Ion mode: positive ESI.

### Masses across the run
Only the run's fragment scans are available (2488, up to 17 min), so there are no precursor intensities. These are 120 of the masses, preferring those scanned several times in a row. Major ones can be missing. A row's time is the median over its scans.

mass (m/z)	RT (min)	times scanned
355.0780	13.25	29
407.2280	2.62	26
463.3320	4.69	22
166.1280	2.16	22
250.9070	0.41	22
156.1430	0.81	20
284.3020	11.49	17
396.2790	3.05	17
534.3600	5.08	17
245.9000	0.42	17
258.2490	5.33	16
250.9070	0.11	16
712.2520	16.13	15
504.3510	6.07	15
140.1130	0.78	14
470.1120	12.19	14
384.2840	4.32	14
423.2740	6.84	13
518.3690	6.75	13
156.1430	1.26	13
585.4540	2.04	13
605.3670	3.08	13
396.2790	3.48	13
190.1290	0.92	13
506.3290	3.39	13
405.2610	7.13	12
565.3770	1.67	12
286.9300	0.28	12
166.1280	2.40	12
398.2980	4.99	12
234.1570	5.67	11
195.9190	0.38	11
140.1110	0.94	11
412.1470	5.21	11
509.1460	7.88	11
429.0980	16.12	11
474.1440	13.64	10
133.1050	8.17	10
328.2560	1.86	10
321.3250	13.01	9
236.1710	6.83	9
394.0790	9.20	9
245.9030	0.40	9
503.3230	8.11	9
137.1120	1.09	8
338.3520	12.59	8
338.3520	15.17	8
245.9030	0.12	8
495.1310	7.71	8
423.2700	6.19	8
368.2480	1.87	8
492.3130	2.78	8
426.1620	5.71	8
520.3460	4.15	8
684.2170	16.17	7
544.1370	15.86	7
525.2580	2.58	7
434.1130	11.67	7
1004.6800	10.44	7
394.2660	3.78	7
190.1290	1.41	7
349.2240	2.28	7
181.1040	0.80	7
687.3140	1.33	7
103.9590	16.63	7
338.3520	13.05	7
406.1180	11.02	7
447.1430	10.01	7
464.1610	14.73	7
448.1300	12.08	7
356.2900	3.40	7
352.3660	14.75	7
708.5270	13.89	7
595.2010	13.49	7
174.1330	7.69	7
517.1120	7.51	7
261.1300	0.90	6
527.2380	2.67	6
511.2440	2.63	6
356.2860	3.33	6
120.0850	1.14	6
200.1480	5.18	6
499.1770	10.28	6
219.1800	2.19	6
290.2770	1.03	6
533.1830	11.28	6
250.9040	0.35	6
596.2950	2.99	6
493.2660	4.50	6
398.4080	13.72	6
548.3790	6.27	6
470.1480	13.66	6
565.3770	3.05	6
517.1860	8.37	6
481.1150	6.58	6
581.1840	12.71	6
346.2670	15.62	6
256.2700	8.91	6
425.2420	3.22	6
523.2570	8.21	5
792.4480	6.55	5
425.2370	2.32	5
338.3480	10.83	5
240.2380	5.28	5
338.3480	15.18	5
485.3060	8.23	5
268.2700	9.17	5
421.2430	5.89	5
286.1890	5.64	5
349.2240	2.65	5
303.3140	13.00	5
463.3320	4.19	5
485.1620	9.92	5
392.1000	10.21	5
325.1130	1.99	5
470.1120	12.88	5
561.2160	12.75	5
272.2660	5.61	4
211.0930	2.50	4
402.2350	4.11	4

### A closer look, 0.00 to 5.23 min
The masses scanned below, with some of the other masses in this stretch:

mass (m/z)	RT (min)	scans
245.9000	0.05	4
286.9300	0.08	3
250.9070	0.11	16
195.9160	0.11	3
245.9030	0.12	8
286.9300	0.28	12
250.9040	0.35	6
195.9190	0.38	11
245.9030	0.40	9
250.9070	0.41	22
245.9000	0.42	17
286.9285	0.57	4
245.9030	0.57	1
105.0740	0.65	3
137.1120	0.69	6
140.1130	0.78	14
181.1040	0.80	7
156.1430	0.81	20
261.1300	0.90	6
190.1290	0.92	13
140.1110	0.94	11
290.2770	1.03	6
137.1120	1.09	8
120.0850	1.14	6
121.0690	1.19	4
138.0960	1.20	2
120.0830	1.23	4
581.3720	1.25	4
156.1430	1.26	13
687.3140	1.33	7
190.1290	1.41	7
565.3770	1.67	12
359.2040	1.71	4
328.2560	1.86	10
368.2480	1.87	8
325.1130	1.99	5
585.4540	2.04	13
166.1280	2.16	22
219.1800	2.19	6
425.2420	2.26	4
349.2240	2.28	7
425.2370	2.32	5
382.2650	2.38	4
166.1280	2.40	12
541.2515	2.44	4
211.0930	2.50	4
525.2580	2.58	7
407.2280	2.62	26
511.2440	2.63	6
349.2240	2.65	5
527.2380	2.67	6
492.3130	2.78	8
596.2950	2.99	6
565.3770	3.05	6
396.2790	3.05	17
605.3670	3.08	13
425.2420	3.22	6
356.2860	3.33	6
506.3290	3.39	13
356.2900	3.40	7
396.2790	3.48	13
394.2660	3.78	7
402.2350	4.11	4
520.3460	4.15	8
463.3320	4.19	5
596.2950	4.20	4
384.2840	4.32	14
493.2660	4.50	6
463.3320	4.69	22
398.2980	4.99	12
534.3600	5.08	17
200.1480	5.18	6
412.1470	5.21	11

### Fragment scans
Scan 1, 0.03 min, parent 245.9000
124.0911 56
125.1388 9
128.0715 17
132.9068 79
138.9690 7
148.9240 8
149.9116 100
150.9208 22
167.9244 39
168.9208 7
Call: Likely inorganic or metal-containing ion.

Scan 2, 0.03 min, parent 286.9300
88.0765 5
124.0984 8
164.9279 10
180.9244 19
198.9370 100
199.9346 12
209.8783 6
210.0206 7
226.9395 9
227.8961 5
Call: Likely inorganic or metal-containing ion.

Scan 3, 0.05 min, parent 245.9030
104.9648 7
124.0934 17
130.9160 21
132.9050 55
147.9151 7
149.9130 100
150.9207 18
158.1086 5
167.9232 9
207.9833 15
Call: Likely inorganic or metal-containing ion.

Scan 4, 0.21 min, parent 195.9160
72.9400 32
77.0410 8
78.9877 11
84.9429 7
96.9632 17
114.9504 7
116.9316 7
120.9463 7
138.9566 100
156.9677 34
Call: Likely inorganic or metal-containing ion.

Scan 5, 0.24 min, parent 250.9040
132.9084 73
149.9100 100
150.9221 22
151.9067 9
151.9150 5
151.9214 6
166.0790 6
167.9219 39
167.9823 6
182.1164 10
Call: Likely inorganic or metal-containing ion.

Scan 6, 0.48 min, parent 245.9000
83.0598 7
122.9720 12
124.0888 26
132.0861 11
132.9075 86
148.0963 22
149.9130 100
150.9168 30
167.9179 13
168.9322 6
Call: Likely inorganic or metal-containing ion.

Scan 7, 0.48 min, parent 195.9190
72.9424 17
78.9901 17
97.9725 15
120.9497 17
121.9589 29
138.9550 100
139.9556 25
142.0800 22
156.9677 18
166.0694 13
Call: Likely inorganic or metal-containing ion.

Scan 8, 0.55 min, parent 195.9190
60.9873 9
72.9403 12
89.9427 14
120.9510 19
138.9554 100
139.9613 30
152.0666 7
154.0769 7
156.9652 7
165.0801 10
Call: Likely inorganic or metal-containing ion.

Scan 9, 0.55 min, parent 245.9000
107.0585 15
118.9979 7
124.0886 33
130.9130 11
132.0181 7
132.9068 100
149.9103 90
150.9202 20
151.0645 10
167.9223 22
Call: Likely inorganic or metal-containing ion.

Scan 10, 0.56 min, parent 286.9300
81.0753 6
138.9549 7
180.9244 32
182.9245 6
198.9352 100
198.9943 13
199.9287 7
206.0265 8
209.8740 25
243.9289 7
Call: Likely inorganic or metal-containing ion.

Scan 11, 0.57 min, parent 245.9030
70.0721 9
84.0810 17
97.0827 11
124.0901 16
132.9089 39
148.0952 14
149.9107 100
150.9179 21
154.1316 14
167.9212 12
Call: Likely inorganic or metal-containing ion. This scan alone may not settle the call.

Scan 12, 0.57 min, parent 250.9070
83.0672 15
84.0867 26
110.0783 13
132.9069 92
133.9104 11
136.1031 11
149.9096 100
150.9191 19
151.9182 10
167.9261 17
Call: Likely inorganic or metal-containing ion. This scan alone may not settle the call.

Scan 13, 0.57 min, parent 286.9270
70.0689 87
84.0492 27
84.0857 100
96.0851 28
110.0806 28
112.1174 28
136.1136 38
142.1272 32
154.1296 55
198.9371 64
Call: Likely inorganic or metal-containing ion. This scan alone may not settle the call.

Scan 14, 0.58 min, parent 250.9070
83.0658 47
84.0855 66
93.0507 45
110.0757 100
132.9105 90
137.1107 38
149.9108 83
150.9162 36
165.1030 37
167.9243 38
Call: Likely inorganic or metal-containing ion. This scan alone may not settle the call.

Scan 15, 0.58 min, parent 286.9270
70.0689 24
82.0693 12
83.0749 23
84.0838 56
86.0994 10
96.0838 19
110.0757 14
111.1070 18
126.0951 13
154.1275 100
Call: Likely inorganic or metal-containing ion. This scan alone may not settle the call.

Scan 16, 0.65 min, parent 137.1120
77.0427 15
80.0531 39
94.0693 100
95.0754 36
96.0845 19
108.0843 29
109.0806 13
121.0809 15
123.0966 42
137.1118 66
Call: Tentative composition C5H17N2S+. This ion alone may not settle the call.

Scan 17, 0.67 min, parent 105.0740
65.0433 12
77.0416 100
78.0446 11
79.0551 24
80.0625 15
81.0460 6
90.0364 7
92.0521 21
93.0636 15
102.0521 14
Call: Tentative composition C5H13S+.

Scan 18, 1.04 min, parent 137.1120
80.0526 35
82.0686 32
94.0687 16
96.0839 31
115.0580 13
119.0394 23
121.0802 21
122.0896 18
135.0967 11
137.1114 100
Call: Tentative composition C5H17N2S+. This ion alone may not settle the call.

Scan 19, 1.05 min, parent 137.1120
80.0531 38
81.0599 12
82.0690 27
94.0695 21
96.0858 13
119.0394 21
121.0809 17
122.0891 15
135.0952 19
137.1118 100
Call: Tentative composition C5H17N2S+. This ion alone may not settle the call.

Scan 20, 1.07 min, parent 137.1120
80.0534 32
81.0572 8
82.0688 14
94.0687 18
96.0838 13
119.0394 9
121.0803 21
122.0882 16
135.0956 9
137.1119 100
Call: Tentative composition C5H17N2S+. This ion alone may not settle the call.

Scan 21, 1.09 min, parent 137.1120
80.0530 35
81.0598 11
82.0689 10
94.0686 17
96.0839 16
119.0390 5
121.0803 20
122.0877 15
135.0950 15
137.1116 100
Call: Tentative composition C5H17N2S+. This ion alone may not settle the call.

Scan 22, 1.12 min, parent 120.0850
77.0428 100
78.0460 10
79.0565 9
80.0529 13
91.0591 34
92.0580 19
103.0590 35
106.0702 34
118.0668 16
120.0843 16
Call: Ion formula C5H14NS+; adduct and structure open. This scan alone may not settle the call.

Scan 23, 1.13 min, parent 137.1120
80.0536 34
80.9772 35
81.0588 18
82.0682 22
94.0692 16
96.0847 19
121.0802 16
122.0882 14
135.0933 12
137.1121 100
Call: Tentative composition C5H17N2S+. This ion alone may not settle the call.

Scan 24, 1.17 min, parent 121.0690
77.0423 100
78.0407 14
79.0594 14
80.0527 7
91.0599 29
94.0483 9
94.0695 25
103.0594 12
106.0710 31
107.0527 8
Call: Tentative composition C5H13OS+. This ion alone may not settle the call.

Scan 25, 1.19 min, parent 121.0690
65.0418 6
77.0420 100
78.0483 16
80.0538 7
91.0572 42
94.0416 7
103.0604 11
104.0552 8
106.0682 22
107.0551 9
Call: Tentative composition C5H13OS+. This ion alone may not settle the call.
Assigned peaks:
- 91.0572 C4H11S+
- 77.0420 C3H9S+

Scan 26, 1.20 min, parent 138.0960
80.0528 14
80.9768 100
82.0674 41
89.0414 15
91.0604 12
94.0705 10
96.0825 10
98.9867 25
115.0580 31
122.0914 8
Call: Tentative composition C5H16NOS+. This ion alone may not settle the call. Some main peaks are unassigned, so the spectrum may be mixed.

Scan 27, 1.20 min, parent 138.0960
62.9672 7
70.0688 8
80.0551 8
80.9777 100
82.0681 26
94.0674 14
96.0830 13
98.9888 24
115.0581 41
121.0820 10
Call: Tentative composition C5H16NOS+. This ion alone may not settle the call. Some main peaks are unassigned, so the spectrum may be mixed.

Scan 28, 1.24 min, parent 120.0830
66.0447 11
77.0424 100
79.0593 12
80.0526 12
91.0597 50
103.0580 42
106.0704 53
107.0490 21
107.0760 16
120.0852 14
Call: Ion formula C5H14NS+; adduct and structure open.

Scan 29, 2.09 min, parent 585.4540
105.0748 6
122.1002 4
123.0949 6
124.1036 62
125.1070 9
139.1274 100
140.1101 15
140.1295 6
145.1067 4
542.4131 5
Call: Tentative composition C37H61O5+. This spectrum alone may not be enough to confirm it. Some main peaks are unassigned, so the spectrum may be mixed.

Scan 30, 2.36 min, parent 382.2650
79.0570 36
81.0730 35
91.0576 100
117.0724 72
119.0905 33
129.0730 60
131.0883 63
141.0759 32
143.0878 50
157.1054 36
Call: Tentative composition C21H36NO5+. This spectrum alone may not be enough to confirm it. Some main peaks are unassigned, so the spectrum may be mixed.

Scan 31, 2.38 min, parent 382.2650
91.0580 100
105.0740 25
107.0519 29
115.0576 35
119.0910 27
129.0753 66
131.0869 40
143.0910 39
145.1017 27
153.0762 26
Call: Tentative composition C21H36NO5+. This spectrum alone may not be enough to confirm it. Some main peaks are unassigned, so the spectrum may be mixed.

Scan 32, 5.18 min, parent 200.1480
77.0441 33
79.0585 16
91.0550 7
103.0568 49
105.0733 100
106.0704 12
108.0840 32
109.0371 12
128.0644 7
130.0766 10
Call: Tentative composition C11H22NS+.
Assigned peaks:
- 105.0733 C5H13S+
- 103.0568 C5H11S+
- 91.0550 C7H7+

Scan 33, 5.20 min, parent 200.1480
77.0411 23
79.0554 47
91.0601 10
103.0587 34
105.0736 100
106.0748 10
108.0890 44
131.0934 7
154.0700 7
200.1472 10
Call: Tentative composition C11H22NS+.

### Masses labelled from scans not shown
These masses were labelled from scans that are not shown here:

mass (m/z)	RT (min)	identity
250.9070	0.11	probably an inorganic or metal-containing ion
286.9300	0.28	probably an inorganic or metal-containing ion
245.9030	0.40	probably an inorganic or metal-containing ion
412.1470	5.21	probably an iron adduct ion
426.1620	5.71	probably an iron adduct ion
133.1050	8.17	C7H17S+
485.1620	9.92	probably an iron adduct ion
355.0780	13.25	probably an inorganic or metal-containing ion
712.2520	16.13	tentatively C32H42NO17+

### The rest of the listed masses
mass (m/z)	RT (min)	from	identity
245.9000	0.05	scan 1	probably an inorganic or metal-containing ion
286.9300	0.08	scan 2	probably an inorganic or metal-containing ion
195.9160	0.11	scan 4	probably an inorganic or metal-containing ion
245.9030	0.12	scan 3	probably an inorganic or metal-containing ion
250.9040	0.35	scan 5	probably an inorganic or metal-containing ion
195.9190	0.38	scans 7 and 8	probably an inorganic or metal-containing ion
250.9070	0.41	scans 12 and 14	probably an inorganic or metal-containing ion
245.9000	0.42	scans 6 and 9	probably an inorganic or metal-containing ion
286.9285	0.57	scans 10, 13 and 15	probably an inorganic or metal-containing ion
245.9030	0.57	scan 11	probably an inorganic or metal-containing ion
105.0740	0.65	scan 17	tentatively C5H13S+
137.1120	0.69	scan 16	tentatively C5H17N2S+
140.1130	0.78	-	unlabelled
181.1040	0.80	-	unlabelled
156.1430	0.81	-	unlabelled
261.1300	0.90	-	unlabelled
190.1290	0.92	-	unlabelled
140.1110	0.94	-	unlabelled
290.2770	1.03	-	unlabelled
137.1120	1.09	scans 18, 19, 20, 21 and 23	tentatively C5H17N2S+
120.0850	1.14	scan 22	probably C5H14NS+
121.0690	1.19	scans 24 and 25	tentatively C5H13OS+
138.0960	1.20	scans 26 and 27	tentatively C5H16NOS+ (the spectrum may be mixed)
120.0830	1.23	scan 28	probably C5H14NS+
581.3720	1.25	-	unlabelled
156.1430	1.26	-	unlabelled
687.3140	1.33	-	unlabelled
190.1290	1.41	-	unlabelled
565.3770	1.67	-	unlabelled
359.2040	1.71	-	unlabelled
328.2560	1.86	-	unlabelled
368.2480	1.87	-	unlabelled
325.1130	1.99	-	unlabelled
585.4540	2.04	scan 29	tentatively C37H61O5+ (the spectrum may be mixed)
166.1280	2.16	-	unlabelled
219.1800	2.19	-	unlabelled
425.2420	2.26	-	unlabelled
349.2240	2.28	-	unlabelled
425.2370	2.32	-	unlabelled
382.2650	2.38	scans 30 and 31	tentatively C21H36NO5+ (the spectrum may be mixed)
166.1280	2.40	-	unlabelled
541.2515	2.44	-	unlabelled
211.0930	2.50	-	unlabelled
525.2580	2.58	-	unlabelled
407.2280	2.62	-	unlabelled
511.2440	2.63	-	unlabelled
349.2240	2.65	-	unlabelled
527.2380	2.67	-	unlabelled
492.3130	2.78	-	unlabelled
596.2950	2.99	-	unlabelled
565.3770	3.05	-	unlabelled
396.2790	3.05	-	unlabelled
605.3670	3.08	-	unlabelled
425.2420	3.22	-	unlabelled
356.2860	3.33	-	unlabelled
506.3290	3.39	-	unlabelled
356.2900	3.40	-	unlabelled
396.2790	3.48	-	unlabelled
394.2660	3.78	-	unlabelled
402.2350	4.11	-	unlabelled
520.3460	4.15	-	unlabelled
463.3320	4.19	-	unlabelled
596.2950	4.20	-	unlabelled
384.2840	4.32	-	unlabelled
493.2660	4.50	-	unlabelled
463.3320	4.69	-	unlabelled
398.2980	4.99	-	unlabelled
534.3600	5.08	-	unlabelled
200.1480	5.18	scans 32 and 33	tentatively C11H22NS+
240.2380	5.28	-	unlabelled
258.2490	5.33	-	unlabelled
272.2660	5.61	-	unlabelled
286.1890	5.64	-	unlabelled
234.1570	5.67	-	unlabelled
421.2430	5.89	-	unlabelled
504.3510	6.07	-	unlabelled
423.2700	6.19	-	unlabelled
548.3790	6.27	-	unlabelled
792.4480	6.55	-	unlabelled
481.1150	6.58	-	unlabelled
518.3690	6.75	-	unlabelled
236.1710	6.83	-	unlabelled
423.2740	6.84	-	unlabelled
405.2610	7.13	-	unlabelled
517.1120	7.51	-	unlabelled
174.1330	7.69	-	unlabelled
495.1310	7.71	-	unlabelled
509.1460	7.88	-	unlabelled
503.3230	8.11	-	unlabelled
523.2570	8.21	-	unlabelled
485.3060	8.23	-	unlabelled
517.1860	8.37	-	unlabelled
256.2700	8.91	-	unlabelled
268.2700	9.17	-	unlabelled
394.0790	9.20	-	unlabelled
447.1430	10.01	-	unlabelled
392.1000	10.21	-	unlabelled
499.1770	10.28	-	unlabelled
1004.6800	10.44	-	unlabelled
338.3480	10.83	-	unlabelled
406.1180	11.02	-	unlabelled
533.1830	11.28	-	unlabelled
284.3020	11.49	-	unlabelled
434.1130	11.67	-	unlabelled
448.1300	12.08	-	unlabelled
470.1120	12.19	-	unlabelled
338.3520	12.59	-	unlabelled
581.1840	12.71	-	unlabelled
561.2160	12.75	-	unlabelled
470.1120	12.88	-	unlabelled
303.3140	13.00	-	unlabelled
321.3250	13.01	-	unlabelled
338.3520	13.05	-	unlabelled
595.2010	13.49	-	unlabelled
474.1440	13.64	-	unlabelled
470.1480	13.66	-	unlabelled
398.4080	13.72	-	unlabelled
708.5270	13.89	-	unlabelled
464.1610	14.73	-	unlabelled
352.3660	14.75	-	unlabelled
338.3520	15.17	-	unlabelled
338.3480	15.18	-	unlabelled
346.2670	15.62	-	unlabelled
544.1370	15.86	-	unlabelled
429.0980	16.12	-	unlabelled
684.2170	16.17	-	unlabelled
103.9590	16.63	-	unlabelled